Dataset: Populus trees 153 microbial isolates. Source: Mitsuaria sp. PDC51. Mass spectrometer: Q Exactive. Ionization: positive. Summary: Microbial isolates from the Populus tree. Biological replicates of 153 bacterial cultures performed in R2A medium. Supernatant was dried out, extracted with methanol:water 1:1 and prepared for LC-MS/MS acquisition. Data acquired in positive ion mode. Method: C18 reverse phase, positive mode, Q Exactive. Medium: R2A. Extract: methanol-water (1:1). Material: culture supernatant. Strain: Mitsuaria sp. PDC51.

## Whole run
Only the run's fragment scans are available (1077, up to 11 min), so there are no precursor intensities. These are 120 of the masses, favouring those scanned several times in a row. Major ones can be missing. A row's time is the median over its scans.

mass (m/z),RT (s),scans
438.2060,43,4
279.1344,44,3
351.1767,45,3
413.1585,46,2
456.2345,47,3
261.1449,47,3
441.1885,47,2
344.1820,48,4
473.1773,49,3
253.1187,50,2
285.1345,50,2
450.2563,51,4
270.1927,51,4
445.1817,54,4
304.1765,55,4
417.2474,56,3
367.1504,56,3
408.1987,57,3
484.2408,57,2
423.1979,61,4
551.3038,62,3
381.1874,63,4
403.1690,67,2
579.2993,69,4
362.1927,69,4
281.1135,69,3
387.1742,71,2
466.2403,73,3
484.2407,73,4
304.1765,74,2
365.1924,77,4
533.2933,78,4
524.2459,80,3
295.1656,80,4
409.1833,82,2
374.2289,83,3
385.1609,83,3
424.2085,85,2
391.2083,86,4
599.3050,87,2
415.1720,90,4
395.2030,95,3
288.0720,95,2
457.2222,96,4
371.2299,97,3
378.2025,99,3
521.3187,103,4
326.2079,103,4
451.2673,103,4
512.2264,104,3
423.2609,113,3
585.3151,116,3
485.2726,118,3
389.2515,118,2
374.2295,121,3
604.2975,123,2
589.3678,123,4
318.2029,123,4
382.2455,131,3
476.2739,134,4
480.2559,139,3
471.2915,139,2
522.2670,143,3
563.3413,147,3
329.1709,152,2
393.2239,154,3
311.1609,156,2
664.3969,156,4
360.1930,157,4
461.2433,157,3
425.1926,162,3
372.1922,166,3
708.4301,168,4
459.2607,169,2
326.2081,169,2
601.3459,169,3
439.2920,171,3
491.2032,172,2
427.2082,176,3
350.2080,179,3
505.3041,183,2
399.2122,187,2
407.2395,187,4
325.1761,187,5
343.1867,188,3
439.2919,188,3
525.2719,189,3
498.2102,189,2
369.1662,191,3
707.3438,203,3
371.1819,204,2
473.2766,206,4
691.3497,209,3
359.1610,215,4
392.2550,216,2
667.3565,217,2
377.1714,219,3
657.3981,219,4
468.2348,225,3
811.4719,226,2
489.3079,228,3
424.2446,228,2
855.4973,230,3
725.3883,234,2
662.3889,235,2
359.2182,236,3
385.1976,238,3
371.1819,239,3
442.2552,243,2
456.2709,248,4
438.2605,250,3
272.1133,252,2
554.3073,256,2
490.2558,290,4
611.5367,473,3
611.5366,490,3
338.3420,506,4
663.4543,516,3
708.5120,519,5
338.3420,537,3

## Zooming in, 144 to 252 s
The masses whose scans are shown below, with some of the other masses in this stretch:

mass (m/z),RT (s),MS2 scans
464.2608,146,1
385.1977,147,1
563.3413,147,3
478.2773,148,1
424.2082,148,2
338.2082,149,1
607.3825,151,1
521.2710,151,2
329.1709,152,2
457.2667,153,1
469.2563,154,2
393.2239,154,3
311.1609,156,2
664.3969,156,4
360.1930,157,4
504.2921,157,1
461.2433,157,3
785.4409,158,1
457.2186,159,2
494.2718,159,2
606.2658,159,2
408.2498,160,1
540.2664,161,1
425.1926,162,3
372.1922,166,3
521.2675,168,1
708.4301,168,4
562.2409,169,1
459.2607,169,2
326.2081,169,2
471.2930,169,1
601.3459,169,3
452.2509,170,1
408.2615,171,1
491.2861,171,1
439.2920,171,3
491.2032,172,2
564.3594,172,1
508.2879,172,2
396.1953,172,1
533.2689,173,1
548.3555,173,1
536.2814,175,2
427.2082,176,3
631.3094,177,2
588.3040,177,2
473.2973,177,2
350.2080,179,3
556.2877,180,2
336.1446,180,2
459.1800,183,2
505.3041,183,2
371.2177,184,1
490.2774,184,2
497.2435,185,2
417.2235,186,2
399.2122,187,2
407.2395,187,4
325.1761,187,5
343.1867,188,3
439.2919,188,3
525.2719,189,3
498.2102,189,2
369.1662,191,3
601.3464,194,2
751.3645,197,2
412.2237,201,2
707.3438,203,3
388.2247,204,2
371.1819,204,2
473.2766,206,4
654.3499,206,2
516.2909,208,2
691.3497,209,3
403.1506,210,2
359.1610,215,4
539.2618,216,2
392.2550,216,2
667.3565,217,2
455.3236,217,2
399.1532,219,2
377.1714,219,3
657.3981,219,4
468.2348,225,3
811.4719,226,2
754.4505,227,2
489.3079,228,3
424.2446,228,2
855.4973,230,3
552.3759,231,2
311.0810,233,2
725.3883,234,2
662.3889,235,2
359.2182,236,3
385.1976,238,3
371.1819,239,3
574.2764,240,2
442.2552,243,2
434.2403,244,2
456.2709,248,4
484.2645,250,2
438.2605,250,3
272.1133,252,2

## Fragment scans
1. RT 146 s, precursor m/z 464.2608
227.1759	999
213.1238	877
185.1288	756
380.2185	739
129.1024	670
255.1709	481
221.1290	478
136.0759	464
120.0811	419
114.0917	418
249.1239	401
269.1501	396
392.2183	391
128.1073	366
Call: Ion formula probably C20H38N3O9+. Another ion of the same compound would help confirm this.
Peaks: 114.0917: C6H12NO+; 128.1073: C7H14NO+; 136.0759: C8H10NO+; 185.1288: C9H17N2O2+; 213.1238: C10H17N2O3+; 221.1290: C12H17N2O2+; 227.1759: C12H23N2O2+; 249.1239: C13H17N2O3+; 255.1709: C13H23N2O3+; 269.1501: C13H21N2O4+; 380.2185: C19H30N3O5+; 392.2183: C20H30N3O5+

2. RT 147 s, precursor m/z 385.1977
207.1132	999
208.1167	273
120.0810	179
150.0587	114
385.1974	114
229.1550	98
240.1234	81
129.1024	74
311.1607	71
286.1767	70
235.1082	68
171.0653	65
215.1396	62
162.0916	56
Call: Ion formula probably C18H29N2O7+.
Peaks: 162.0916: C10H12NO+; 171.0653: C8H11O4+; 207.1132: C11H15N2O2+; 215.1396: C10H19N2O3+; 229.1550: C11H21N2O3+; 235.1082: C12H15N2O3+; 240.1234: C12H18NO4+; 311.1607: C15H23N2O5+ (C3H6O2 lost); 385.1974: C18H29N2O7+ precursor

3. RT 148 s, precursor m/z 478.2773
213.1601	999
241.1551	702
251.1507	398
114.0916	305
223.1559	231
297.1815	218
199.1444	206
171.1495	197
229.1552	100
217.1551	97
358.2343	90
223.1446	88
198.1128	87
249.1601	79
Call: Ion formula probably C21H40N3O9+.
Peaks: 114.0916: C6H12NO+; 171.1495: C9H19N2O+; 198.1128: C10H16NO3+; 199.1444: C10H19N2O2+; 213.1601: C11H21N2O2+; 217.1551: C10H21N2O3+; 223.1446: C12H19N2O2+; 229.1552: C11H21N2O3+; 241.1551: C12H21N2O3+; 249.1601: C14H21N2O2+; 297.1815: C15H25N2O4+; 358.2343: C17H32N3O5+

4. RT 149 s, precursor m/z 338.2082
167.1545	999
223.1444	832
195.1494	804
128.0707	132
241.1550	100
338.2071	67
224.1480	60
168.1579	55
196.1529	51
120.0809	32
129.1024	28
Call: Likely formula C17H27N3O4 ([M+H]+, ion C17H28N3O4+).
Peaks: 128.0707: C6H10NO2+; 167.1545: C10H19N2+; 195.1494: C11H19N2O+; 223.1444: C12H19N2O2+; 241.1550: C12H21N2O3+ (C5H7NO lost); 338.2071: C17H28N3O4+ precursor

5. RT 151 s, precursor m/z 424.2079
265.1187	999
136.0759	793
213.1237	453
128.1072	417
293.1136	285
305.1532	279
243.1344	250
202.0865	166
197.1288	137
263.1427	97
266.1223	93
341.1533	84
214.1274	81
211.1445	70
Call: [M+H]+ of C20H29N3O7; a weak lead is Tyr-Leu-Glu, CC(C)CC(NC(=O)C(N)Cc1ccc(O)cc1)C(=O)NC(CCC(=O)O)C(=O)O or something close to it.
Peaks: 128.1072: C7H14NO+; 136.0759: C8H10NO+; 197.1288: C10H17N2O2+; 202.0865: C12H12NO2+; 211.1445: C11H19N2O2+; 213.1237: C10H17N2O3+; 243.1344: C11H19N2O4+; 263.1427: C19H19O+; 265.1187: C13H17N2O4+; 293.1136: C14H17N2O5+; 305.1532: C19H19N3O+•

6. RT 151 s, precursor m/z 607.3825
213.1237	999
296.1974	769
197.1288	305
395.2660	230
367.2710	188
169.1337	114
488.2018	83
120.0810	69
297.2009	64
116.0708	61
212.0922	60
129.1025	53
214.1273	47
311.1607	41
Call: [M+H]+ of C30H50N6O7; a weak lead is CC(C)C(NC(=O)C1CCCN1)C(=O)NC(C(=O)NC(C(=O)N1CCCC1C(=O)N1CCCC1C(=O)O)C(C)C)C(C)C or something close to it. Likely class: Polypeptides.
Peaks: 116.0708: C5H10NO2+; 169.1337: C9H17N2O+; 197.1288: C10H17N2O2+; 212.0922: C10H14NO4+; 213.1237: C10H17N2O3+; 296.1974: C15H26N3O3+; 367.2710: C19H35N4O3+; 395.2660: C20H35N4O4+

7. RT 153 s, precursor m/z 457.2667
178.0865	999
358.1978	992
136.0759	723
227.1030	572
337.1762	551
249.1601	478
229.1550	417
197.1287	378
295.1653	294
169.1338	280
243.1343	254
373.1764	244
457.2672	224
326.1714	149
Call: Likely formula C21H36N4O7 ([M+H]+, ion C21H37N4O7+).
Peaks: 136.0759: C8H10NO+; 169.1338: C9H17N2O+; 178.0865: C10H12NO2+; 197.1287: C10H17N2O2+; 227.1030: C10H15N2O4+; 229.1550: C11H21N2O3+; 243.1343: C11H19N2O4+; 249.1601: C14H21N2O2+; 295.1653: C15H23N2O4+; 326.1714: C15H24N3O5+; 337.1762: C17H25N2O5+; 358.1978: C16H28N3O6+ (C5H9NO lost); 457.2672: C21H37N4O7+ precursor

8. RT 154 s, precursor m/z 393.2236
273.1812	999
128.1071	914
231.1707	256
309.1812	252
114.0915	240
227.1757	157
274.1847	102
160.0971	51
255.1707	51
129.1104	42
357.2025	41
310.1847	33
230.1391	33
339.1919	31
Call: Ion formula probably C17H33N2O8+.
Peaks: 114.0915: C6H12NO+; 128.1071: C7H14NO+; 160.0971: C7H14NO3+; 227.1757: C12H23N2O2+; 231.1707: C11H23N2O3+; 255.1707: C13H23N2O3+; 273.1812: C13H25N2O4+; 309.1812: C16H25N2O4+; 357.2025: C17H29N2O6+ (2 H2O lost)

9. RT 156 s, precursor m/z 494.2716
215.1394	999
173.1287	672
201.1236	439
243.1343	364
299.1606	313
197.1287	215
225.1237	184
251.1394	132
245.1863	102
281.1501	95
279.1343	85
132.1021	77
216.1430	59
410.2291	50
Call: Likely formula C21H39N3O10 ([M+H]+, ion C21H40N3O10+).
Peaks: 132.1021: C6H14NO2+; 173.1287: C8H17N2O2+; 197.1287: C10H17N2O2+; 201.1236: C9H17N2O3+; 215.1394: C10H19N2O3+; 225.1237: C11H17N2O3+; 243.1343: C11H19N2O4+; 245.1863: C12H25N2O3+; 251.1394: C13H19N2O3+; 299.1606: C14H23N2O5+; 410.2291: C20H32N3O6+

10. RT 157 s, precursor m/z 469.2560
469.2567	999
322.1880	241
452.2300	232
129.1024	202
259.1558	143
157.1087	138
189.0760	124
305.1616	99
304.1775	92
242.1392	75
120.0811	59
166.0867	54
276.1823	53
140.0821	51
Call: [M+H]+ of C24H32N6O4; a weak lead is Arg-Phe-Phe, NC(N)=NCCCC(N)C(=O)NC(Cc1ccccc1)C(=O)NC(Cc1ccccc1)C(=O)O or something close to it. Likely class: Polypeptides.
Candidates for C24H32N6O4 [M+H]+, with the chance of each: Arg-Phe-Phe, NC(N)=NCCCC(N)C(=O)NC(Cc1ccccc1)C(=O)NC(Cc1ccccc1)C(=O)O 0.39; Phe-Arg-Phe, NC(N)=NCCCC(NC(=O)C(N)Cc1ccccc1)C(=O)NC(Cc1ccccc1)C(=O)O 0.05; something else 0.56
Peaks: 140.0821: C6H10N3O+; 157.1087: C6H13N4O+; 166.0867: C9H12NO2+; 242.1392: C12H20NO4+; 259.1558: C14H19N4O+; 276.1823: C14H22N5O+; 304.1775: C15H22N5O2+; 305.1616: C15H21N4O3+; 322.1880: C15H24N5O3+; 452.2300: C24H30N5O4+ (NH3 lost); 469.2567: C24H33N6O4+ precursor

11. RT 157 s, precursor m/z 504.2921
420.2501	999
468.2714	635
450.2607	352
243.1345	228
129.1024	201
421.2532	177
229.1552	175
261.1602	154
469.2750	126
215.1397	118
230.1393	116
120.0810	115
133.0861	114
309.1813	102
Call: Ion formula probably C23H42N3O9+. The call may need more than this one scan.
Peaks: 133.0861: C6H13O3+; 215.1397: C10H19N2O3+; 229.1552: C11H21N2O3+; 230.1393: C11H20NO4+; 243.1345: C11H19N2O4+; 261.1602: C15H21N2O2+; 309.1813: C16H25N2O4+; 420.2501: C22H34N3O5+; 450.2607: C23H36N3O6+ (3 H2O lost); 468.2714: C23H38N3O7+ (2 H2O lost)

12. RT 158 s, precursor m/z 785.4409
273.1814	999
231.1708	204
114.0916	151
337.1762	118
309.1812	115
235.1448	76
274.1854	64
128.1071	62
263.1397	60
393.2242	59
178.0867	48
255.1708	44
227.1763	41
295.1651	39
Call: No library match. No formula scored well. By mass alone: 128.1071 C7H14NO+, 114.0916 C6H12NO+.

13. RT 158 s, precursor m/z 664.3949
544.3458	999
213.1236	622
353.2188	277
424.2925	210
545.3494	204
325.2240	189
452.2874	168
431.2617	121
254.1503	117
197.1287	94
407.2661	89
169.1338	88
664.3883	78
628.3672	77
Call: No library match. No formula scored well. By mass alone: 169.1338 C9H17N2O+.

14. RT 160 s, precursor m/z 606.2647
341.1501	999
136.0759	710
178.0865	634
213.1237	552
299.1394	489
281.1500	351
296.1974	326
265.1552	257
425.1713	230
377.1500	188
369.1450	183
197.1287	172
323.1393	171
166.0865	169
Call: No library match. No formula scored well. By mass alone: 136.0759 C8H10NO+.

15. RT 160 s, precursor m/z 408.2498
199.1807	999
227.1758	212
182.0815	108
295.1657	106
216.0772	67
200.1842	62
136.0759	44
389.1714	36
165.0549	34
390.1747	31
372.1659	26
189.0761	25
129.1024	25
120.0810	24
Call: [M+H]+ of C21H33N3O5; a weak lead is Ile-Leu-Tyr, CCC(C)C(N)C(=O)NC(CC(C)C)C(=O)NC(Cc1ccc(O)cc1)C(=O)O or something close to it. Likely class: Polypeptides.
Peaks: 136.0759: C8H10NO+; 182.0815: C9H12NO3+; 199.1807: C11H23N2O+; 216.0772: C11H10N3O2+; 227.1758: C12H23N2O2+; 295.1657: C15H23N2O4+

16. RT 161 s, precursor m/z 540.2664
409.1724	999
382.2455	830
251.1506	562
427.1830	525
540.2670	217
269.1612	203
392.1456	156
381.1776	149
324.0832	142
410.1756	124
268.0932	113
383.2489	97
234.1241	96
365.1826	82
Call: Ion formula probably C24H38N5O9+.
Peaks: 234.1241: C12H16N3O2+; 251.1506: C12H19N4O2+; 268.0932: C11H14N3O5+; 269.1612: C12H21N4O3+; 324.0832: C13H14N3O7+; 365.1826: C17H25N4O5+; 381.1776: C17H25N4O6+; 392.1456: C18H22N3O7+; 409.1724: C18H25N4O7+; 427.1830: C18H27N4O8+; 540.2670: C24H38N5O9+ precursor

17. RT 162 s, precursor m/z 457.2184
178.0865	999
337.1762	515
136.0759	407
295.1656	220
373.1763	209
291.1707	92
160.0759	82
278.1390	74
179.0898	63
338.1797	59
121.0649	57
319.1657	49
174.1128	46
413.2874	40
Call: Likely formula C21H32N2O9 ([M+H]+, ion C21H33N2O9+).
Peaks: 121.0649: C8H9O+; 136.0759: C8H10NO+; 160.0759: C10H10NO+; 174.1128: C8H16NO3+; 178.0865: C10H12NO2+; 278.1390: C15H20NO4+; 291.1707: C16H23N2O3+; 295.1656: C15H23N2O4+; 319.1657: C17H23N2O4+; 337.1762: C17H25N2O5+; 373.1763: C20H25N2O5+

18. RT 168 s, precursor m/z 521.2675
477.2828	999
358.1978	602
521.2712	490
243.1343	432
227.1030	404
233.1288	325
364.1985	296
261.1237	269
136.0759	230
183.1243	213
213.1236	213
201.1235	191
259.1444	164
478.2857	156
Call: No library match. No formula scored well. By mass alone: 136.0759 C8H10NO+.

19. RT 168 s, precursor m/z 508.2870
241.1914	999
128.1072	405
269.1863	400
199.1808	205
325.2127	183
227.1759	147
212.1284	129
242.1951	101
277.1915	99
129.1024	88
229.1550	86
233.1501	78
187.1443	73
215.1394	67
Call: Ion formula probably C22H42N3O10+. Another ion of the same compound would help confirm this.
Peaks: 128.1072: C7H14NO+; 187.1443: C9H19N2O2+; 199.1808: C11H23N2O+; 212.1284: C11H18NO3+; 215.1394: C10H19N2O3+; 227.1759: C12H23N2O2+; 229.1550: C11H21N2O3+; 233.1501: C10H21N2O4+; 241.1914: C13H25N2O2+; 269.1863: C14H25N2O3+; 277.1915: C16H25N2O2+; 325.2127: C17H29N2O4+

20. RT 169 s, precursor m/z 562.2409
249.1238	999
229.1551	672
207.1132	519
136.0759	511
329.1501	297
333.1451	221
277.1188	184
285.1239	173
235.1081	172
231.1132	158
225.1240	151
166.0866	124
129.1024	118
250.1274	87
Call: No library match. No formula scored well. By mass alone: 166.0866 C9H12NO2+, 136.0759 C8H10NO+.

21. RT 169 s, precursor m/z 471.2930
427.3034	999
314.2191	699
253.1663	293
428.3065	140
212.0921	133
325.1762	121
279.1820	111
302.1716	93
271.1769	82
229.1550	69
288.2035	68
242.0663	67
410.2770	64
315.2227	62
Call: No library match. No formula scored well. Precursor loses CO2 to 427.3034.

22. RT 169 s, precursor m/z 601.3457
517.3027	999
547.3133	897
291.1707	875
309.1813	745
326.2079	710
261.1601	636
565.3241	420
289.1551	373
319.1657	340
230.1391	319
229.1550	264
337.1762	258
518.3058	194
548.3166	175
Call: Likely formula C28H48N4O10 ([M+H]+, ion C28H49N4O10+).
Peaks: 229.1550: C11H21N2O3+; 230.1391: C11H20NO4+; 261.1601: C15H21N2O2+; 289.1551: C16H21N2O3+; 291.1707: C16H23N2O3+; 309.1813: C16H25N2O4+; 319.1657: C17H23N2O4+; 326.2079: C16H28N3O4+; 337.1762: C17H25N2O5+; 547.3133: C28H43N4O7+ (3 H2O lost); 565.3241: C28H45N4O8+ (2 H2O lost)

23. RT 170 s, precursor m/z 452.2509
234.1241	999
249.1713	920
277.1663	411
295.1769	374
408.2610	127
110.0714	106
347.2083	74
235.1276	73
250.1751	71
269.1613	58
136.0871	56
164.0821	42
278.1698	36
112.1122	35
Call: Ion formula probably C21H34N5O6+.
Peaks: 110.0714: C5H8N3+; 136.0871: C7H10N3+; 164.0821: C8H10N3O+; 234.1241: C12H16N3O2+; 249.1713: C13H21N4O+; 269.1613: C12H21N4O3+; 277.1663: C14H21N4O2+; 295.1769: C14H23N4O3+; 347.2083: C18H27N4O3+; 408.2610: C20H34N5O4+ (CO2 lost)

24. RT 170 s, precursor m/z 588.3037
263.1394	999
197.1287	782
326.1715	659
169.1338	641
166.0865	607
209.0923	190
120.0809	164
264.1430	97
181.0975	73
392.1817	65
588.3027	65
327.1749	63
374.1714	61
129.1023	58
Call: Likely CC(C)C(NC(=O)C1CCCN1)C(=O)NC(CCC(=O)O)C(=O)N1CCCC1C(=O)NC(Cc1ccccc1)C(=O)O or a close isomer (C29H41N5O8, [M+H]+).
Peaks: 166.0865: C9H12NO2+; 169.1338: C9H17N2O+; 181.0975: C9H13N2O2+; 197.1287: C10H17N2O2+; 209.0923: C10H13N2O3+; 263.1394: C14H19N2O3+; 326.1715: C15H24N3O5+; 374.1714: C19H24N3O5+; 392.1817: C19H26N3O6+; 588.3027: C29H42N5O8+ precursor

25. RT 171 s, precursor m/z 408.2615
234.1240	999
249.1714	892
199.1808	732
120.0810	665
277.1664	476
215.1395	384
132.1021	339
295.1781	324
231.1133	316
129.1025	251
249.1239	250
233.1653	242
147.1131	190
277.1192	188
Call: Likely formula C20H33N5O4 ([M+H]+, ion C20H34N5O4+). This scan alone may not settle the call.
Peaks: 132.1021: C6H14NO2+; 147.1131: C6H15N2O2+; 199.1808: C11H23N2O+; 215.1395: C10H19N2O3+; 231.1133: C13H15N2O2+; 233.1653: C14H21N2O+; 234.1240: C12H16N3O2+; 249.1239: C13H17N2O3+; 249.1714: C13H21N4O+; 277.1192: C14H17N2O4+; 277.1664: C14H21N4O2+; 295.1781: C16H25NO4+•

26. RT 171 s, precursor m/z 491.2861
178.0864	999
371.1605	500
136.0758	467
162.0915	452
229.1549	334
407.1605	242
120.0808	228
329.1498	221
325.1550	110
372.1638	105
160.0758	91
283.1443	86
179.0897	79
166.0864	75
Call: Likely formula C25H38N4O6 ([M+H]+, ion C25H39N4O6+). This scan alone may not settle the call.
Candidates for C25H38N4O6 [M+H]+, with the chance of each: tyrosyl-l-valyl-l-prolyl-l-leucine, CC(C)CC(NC(=O)C1CCCN1C(=O)C(NC(=O)C(N)Cc1ccc(O)cc1)C(C)C)C(=O)O 0.42; CCC(C)C(NC(=O)C1CCCN1C(=O)C(NC(=O)C(N)Cc1ccc(O)cc1)C(C)C)C(=O)O (in silico) 0.08; something else 0.50
Peaks: 136.0758: C8H10NO+; 160.0758: C10H10NO+; 162.0915: C10H12NO+; 166.0864: C9H12NO2+; 178.0864: C10H12NO2+; 229.1549: C11H21N2O3+; 283.1443: C17H19N2O2+; 329.1498: C18H21N2O4+

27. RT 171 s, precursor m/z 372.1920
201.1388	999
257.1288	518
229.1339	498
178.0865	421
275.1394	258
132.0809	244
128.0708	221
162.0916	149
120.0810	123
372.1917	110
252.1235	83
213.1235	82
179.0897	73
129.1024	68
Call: Likely formula C20H25N3O4 ([M+H]+, ion C20H26N3O4+). Likely class: Carboxylic acids and derivatives. This scan alone may not settle the call.
Peaks: 128.0708: C6H10NO2+; 132.0809: C9H10N+; 162.0916: C10H12NO+; 178.0865: C10H12NO2+; 201.1388: C13H17N2+; 213.1235: C10H17N2O3+; 229.1339: C14H17N2O+; 252.1235: C13H18NO4+; 257.1288: C15H17N2O2+; 275.1394: C15H19N2O3+ (C5H7NO lost); 372.1917: C20H26N3O4+ precursor

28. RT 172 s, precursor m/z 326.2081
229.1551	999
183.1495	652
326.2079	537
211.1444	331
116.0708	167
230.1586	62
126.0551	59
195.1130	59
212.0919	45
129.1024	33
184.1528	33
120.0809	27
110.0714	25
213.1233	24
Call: Likely formula C16H27N3O4 ([M+H]+, ion C16H28N3O4+).
Candidates for C16H27N3O4 [M+H]+, with the chance of each: Pro-Ile-Pro, CCC(C)C(NC(=O)C1CCCN1)C(=O)N1CCCC1C(=O)O 0.20; Pro-Pro-Ile, CCC(C)C(NC(=O)C1CCCN1C(=O)C1CCCN1)C(=O)O 0.11; Pro-Leu-Pro, CC(C)CC(NC(=O)C1CCCN1)C(=O)N1CCCC1C(=O)O 0.08; Pro-Pro-Leu, CC(C)CC(NC(=O)C1CCCN1C(=O)C1CCCN1)C(=O)O 0.05; something else 0.56
Peaks: 116.0708: C5H10NO2+; 126.0551: C6H8NO2+; 183.1495: C10H19N2O+; 195.1130: C10H15N2O2+; 211.1444: C11H19N2O2+; 212.0919: C10H14NO4+; 229.1551: C11H21N2O3+ (C5H7NO lost); 326.2079: C16H28N3O4+ precursor

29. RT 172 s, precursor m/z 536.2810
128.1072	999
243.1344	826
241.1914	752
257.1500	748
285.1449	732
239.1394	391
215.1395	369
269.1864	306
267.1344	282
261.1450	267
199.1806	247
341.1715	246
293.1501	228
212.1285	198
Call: Ion formula probably C23H42N3O11+. This scan alone may not settle the call.
Peaks: 128.1072: C7H14NO+; 199.1806: C11H23N2O+; 212.1285: C11H18NO3+; 215.1395: C10H19N2O3+; 239.1394: C12H19N2O3+; 241.1914: C13H25N2O2+; 243.1344: C11H19N2O4+; 257.1500: C12H21N2O4+; 261.1450: C11H21N2O5+; 267.1344: C13H19N2O4+; 269.1864: C14H25N2O3+; 285.1449: C13H21N2O5+; 293.1501: C15H21N2O4+; 341.1715: C16H25N2O6+

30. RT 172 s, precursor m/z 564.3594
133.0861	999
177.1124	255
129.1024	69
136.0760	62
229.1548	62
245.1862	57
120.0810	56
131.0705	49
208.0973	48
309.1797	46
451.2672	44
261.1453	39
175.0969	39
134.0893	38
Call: [M+NH4]+ of C24H50O13, probably dodecaethylene glycol, OCCOCCOCCOCCOCCOCCOCCOCCOCCOCCOCCOCCO.
Candidates for C24H50O13 [M+NH4]+, with the chance of each: dodecaethylene glycol, OCCOCCOCCOCCOCCOCCOCCOCCOCCOCCOCCOCCO 0.86; something else 0.14
Peaks: 131.0705: C6H11O3+; 133.0861: C6H13O3+ from *CCOCCOCCO; 177.1124: C8H17O4+ from *CCOCCOCCOCCO; 208.0973: C11H14NO3+

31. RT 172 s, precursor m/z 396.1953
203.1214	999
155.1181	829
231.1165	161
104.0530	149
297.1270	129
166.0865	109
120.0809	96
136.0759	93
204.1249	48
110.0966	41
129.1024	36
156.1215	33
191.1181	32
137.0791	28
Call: Likely Val-Met-Phe, CSCCC(NC(=O)C(N)C(C)C)C(=O)NC(Cc1ccccc1)C(=O)O or a close isomer (C19H29N3O4S, [M+H]+). Likely class: Polypeptides.
Peaks: 104.0530: C4H10NS+; 110.0966: C7H12N+; 136.0759: C8H10NO+; 155.1181: C8H15N2O+; 166.0865: C9H12NO2+; 203.1214: C9H19N2OS+; 297.1270: C14H21N2O3S+ (C5H9NO lost)

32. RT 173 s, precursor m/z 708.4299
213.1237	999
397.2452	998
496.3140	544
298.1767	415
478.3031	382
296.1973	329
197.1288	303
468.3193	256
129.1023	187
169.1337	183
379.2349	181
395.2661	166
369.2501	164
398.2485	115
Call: Likely CC(C)C(NC(=O)C(NC(=O)C1CCCN1C(=O)C(N)C(C)O)C(C)C)C(=O)NC(C(=O)N1CCCC1C(=O)N1CCCC1C(=O)O)C(C)C or a close isomer (C34H57N7O9, [M+H]+).
Peaks: 169.1337: C9H17N2O+; 197.1288: C10H17N2O2+; 213.1237: C10H17N2O3+; 296.1973: C15H26N3O3+; 379.2349: C19H31N4O4+; 395.2661: C20H35N4O4+; 397.2452: C19H33N4O5+; 468.3193: C23H42N5O5+; 496.3140: C24H42N5O6+

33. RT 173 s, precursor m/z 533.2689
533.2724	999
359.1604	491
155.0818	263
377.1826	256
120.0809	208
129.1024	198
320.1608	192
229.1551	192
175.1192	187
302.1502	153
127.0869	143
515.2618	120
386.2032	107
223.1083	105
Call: Likely formula C25H36N6O7 ([M+H]+, ion C25H37N6O7+).
Peaks: 127.0869: C6H11N2O+; 155.0818: C7H11N2O2+; 175.1192: C6H15N4O2+; 223.1083: C11H15N2O3+; 229.1551: C11H21N2O3+; 302.1502: C16H20N3O3+; 320.1608: C16H22N3O4+; 359.1604: C19H23N2O5+; 377.1826: C18H25N4O5+; 386.2032: C16H28N5O6+; 515.2618: C25H35N6O6+ (H2O lost); 533.2724: C25H37N6O7+ precursor

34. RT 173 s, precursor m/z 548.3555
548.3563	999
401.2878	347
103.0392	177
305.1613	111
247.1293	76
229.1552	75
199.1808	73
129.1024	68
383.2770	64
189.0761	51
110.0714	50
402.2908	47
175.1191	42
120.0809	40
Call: Likely formula C27H45N7O5 ([M+H]+, ion C27H46N7O5+).
Peaks: 103.0392: C4H7O3+; 110.0714: C5H8N3+; 175.1191: C6H15N4O2+; 189.0761: C8H13O5+; 199.1808: C11H23N2O+; 229.1552: C11H21N2O3+; 247.1293: C10H19N2O5+; 305.1613: C15H21N4O3+; 383.2770: C18H35N6O3+; 401.2878: C18H37N6O4+; 548.3563: C27H46N7O5+ precursor

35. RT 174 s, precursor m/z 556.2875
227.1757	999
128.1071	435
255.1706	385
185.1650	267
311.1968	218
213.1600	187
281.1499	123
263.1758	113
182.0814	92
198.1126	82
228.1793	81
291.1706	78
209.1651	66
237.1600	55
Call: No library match. Candidate ion formulas, none certain: C26H42N3O10+ 0.10. By mass alone: 128.1071 C7H14NO+.

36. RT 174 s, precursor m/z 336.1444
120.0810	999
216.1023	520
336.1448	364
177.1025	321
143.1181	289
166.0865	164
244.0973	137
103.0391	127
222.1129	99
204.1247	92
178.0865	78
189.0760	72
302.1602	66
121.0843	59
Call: Ion formula probably C17H22NO6+. This scan alone may not settle the call.
Peaks: 103.0391: C4H7O3+; 166.0865: C9H12NO2+; 178.0865: C10H12NO2+; 189.0760: C8H13O5+; 216.1023: C13H14NO2+; 222.1129: C12H16NO3+; 244.0973: C14H14NO3+ (C3H8O3 lost); 336.1448: C17H22NO6+ precursor

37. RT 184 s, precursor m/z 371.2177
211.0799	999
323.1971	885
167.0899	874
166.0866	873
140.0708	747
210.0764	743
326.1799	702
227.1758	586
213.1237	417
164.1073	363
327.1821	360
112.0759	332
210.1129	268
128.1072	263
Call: Likely formula C18H30N2O6 ([M+H]+, ion C18H31N2O6+).
Peaks: 112.0759: C6H10NO+; 128.1072: C7H14NO+; 140.0708: C7H10NO2+; 164.1073: C10H14NO+; 166.0866: C9H12NO2+; 210.0764: C10H12NO4+; 210.1129: C11H16NO3+; 213.1237: C10H17N2O3+; 227.1758: C12H23N2O2+; 323.1971: C17H27N2O4+ (CH4O2 lost)

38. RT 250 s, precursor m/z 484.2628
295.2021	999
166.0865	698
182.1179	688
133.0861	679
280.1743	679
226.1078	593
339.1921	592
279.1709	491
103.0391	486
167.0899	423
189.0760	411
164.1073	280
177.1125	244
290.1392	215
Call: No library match. No formula scored well. By mass alone: 164.1073 C10H14NO+, 133.0861 C6H13O3+, 103.0391 C4H7O3+.

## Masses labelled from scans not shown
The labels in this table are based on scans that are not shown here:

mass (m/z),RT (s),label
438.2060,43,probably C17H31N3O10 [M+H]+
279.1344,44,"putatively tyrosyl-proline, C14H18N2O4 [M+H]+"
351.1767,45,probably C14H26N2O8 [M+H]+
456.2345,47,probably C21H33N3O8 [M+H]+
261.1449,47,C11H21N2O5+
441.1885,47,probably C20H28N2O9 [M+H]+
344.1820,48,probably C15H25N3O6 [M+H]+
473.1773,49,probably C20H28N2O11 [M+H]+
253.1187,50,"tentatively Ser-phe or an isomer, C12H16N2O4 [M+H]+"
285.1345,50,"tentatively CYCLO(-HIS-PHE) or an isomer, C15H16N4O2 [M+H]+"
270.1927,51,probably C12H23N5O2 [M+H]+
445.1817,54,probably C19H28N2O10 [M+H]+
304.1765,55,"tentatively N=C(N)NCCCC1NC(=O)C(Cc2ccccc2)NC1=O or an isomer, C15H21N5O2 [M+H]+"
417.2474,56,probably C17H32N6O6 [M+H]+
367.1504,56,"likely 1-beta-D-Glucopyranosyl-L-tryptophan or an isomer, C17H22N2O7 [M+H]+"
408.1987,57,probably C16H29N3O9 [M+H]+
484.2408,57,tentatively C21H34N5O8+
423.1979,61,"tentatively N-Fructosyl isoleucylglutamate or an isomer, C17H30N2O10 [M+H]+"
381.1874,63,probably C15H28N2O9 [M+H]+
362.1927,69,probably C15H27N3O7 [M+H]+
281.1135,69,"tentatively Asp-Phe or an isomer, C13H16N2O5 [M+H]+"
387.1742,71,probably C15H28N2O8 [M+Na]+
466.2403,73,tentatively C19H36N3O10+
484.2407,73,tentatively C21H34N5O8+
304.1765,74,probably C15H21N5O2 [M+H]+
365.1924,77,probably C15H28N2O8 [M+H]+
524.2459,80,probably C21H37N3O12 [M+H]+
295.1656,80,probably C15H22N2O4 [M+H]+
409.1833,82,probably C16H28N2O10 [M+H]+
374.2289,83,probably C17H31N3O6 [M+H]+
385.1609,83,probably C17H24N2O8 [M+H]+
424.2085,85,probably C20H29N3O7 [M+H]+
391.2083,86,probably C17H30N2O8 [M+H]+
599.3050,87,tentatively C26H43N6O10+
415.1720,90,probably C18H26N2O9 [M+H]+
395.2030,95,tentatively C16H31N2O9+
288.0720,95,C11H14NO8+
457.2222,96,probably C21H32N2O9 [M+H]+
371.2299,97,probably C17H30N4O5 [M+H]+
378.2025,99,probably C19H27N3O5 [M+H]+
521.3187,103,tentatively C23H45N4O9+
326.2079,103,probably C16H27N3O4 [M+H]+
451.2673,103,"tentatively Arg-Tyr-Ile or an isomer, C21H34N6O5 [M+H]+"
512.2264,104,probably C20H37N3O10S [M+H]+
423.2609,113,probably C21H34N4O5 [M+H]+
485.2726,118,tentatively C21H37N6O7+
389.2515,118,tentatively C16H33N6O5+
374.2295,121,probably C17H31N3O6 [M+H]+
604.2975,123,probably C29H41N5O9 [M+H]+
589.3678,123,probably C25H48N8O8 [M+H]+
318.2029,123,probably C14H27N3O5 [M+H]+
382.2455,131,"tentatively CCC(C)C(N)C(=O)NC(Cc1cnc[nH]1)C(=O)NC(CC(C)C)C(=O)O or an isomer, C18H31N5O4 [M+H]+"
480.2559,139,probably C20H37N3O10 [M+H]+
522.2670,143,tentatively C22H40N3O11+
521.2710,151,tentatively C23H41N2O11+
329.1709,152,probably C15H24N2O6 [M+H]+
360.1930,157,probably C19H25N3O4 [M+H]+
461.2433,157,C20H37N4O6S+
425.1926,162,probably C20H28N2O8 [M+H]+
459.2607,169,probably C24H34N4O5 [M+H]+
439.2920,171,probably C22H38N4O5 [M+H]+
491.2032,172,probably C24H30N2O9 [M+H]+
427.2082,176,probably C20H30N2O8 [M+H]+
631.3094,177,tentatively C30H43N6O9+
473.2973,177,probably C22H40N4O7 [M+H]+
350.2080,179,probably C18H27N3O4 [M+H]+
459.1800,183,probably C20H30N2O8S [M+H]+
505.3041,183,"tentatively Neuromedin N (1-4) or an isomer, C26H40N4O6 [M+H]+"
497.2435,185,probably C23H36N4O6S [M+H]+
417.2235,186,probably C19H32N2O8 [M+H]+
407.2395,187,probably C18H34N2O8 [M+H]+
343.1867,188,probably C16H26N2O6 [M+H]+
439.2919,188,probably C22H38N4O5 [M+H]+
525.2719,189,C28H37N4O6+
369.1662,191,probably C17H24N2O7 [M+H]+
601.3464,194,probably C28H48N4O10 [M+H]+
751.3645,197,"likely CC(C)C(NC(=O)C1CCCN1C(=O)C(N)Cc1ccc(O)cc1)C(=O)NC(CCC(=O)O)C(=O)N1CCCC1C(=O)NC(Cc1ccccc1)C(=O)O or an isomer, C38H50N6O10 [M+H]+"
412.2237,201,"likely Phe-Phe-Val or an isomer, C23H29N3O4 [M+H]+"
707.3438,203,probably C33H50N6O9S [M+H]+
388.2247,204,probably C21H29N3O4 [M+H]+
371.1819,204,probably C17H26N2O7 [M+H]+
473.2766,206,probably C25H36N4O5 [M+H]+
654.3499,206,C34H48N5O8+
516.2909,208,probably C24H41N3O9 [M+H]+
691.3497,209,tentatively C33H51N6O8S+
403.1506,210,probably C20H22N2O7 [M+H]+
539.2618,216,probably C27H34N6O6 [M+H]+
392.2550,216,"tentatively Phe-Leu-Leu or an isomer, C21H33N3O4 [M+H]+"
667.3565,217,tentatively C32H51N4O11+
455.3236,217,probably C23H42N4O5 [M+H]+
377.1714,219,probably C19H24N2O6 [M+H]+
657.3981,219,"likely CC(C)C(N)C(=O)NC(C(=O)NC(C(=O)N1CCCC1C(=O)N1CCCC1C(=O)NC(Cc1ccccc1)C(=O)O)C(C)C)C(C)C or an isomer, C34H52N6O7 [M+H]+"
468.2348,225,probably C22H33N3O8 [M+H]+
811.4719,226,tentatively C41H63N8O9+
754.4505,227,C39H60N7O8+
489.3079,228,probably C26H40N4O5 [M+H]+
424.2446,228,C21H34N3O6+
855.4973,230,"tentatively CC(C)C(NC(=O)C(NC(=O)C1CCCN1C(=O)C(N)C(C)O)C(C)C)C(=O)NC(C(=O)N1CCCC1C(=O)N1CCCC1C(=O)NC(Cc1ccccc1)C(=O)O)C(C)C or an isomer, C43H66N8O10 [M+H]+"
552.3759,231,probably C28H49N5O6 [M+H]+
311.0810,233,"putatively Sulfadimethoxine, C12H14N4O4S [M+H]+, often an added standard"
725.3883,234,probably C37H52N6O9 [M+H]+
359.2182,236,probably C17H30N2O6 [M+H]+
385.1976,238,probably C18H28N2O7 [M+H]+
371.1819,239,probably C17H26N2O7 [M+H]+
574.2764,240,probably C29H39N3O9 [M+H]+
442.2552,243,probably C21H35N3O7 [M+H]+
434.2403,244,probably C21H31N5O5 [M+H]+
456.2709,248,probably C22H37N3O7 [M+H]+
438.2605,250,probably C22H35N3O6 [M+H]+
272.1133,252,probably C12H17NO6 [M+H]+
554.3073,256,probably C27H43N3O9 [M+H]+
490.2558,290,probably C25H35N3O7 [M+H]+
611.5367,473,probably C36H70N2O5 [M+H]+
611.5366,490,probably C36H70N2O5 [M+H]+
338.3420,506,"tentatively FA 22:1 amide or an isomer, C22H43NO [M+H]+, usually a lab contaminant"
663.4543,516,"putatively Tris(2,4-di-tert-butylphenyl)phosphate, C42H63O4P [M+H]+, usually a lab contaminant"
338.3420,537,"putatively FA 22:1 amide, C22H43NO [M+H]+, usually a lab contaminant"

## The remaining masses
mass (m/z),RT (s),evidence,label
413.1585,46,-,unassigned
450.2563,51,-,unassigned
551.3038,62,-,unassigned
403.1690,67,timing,probably [M+Na]+ of the molecule that gives 381.1874 (C15H28N2O9)
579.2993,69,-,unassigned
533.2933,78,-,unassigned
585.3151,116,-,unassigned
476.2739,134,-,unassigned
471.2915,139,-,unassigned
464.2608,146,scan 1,tentatively C20H38N3O9+
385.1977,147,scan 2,tentatively C18H29N2O7+
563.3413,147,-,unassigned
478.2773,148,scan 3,tentatively C21H40N3O9+
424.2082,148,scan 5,"tentatively Tyr-Leu-Glu or an isomer, C20H29N3O7 [M+H]+"
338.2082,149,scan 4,probably C17H27N3O4 [M+H]+
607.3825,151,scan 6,"tentatively CC(C)C(NC(=O)C1CCCN1)C(=O)NC(C(=O)NC(C(=O)N1CCCC1C(=O)N1CCCC1C(=O)O)C(C)C)C(C)C or an isomer, C30H50N6O7 [M+H]+"
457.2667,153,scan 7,probably C21H36N4O7 [M+H]+
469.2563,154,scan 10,"tentatively Arg-Phe-Phe or an isomer, C24H32N6O4 [M+H]+"
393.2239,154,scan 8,tentatively C17H33N2O8+
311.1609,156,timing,probably [M+H-H2O]+ of the molecule that gives 329.1709 (C15H24N2O6)
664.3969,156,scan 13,unassigned
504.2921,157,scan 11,tentatively C23H42N3O9+
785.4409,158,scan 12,unassigned
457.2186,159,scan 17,probably C21H32N2O9 [M+H]+
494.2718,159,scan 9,probably C21H39N3O10 [M+H]+
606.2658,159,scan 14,unassigned
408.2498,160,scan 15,"tentatively Ile-Leu-Tyr or an isomer, C21H33N3O5 [M+H]+"
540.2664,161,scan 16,tentatively C24H38N5O9+
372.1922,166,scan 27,probably C20H25N3O4 [M+H]+
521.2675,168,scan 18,unassigned
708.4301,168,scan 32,"likely CC(C)C(NC(=O)C(NC(=O)C1CCCN1C(=O)C(N)C(C)O)C(C)C)C(=O)NC(C(=O)N1CCCC1C(=O)N1CCCC1C(=O)O)C(C)C or an isomer, C34H57N7O9 [M+H]+"
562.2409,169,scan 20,unassigned
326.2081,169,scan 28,probably C16H27N3O4 [M+H]+
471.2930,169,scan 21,unassigned
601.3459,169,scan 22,probably C28H48N4O10 [M+H]+
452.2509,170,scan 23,tentatively C21H34N5O6+
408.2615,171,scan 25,probably C20H33N5O4 [M+H]+
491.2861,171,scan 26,probably C25H38N4O6 [M+H]+
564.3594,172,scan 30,"likely dodecaethylene glycol, C24H50O13 [M+NH4]+, usually a lab contaminant"
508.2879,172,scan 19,tentatively C22H42N3O10+
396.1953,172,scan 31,"likely Val-Met-Phe or an isomer, C19H29N3O4S [M+H]+"
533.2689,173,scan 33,probably C25H36N6O7 [M+H]+
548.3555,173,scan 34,probably C27H45N7O5 [M+H]+
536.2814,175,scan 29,tentatively C23H42N3O11+
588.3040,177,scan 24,"likely CC(C)C(NC(=O)C1CCCN1)C(=O)NC(CCC(=O)O)C(=O)N1CCCC1C(=O)NC(Cc1ccccc1)C(=O)O or an isomer, C29H41N5O8 [M+H]+"
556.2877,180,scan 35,unassigned
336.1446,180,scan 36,tentatively C17H22NO6+
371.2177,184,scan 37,probably C18H30N2O6 [M+H]+
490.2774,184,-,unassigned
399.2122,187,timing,probably [M+H-H2O]+ of the molecule that gives 417.2235 (C19H32N2O8)
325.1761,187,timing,probably [M+H-H2O]+ of the molecule that gives 343.1867 (C16H26N2O6)
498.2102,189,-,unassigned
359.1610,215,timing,probably [M+H-H2O]+ of the molecule that gives 377.1714 (C19H24N2O6)
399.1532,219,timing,probably [M+Na]+ of the molecule that gives 377.1714 (C19H24N2O6)
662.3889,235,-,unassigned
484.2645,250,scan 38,unassigned
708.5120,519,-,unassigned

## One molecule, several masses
- At 63 s, 2 masses probably come from one molecule, C15H28N2O9: 381.1874 [M+H]+ and 403.1690 [M+Na]+.
- At 152 s, 2 masses probably come from one molecule, C15H24N2O6: 329.1709 [M+H]+ and 311.1609 [M+H-H2O]+.
- At 186 s, 2 masses probably come from one molecule, C19H32N2O8: 417.2235 [M+H]+ and 399.2122 [M+H-H2O]+.
- At 188 s, 2 masses probably come from one molecule, C16H26N2O6: 343.1867 [M+H]+ and 325.1761 [M+H-H2O]+.
- At 219 s, 3 masses probably come from one molecule, C19H24N2O6: 377.1714 [M+H]+, 399.1532 [M+Na]+ and 359.1610 [M+H-H2O]+.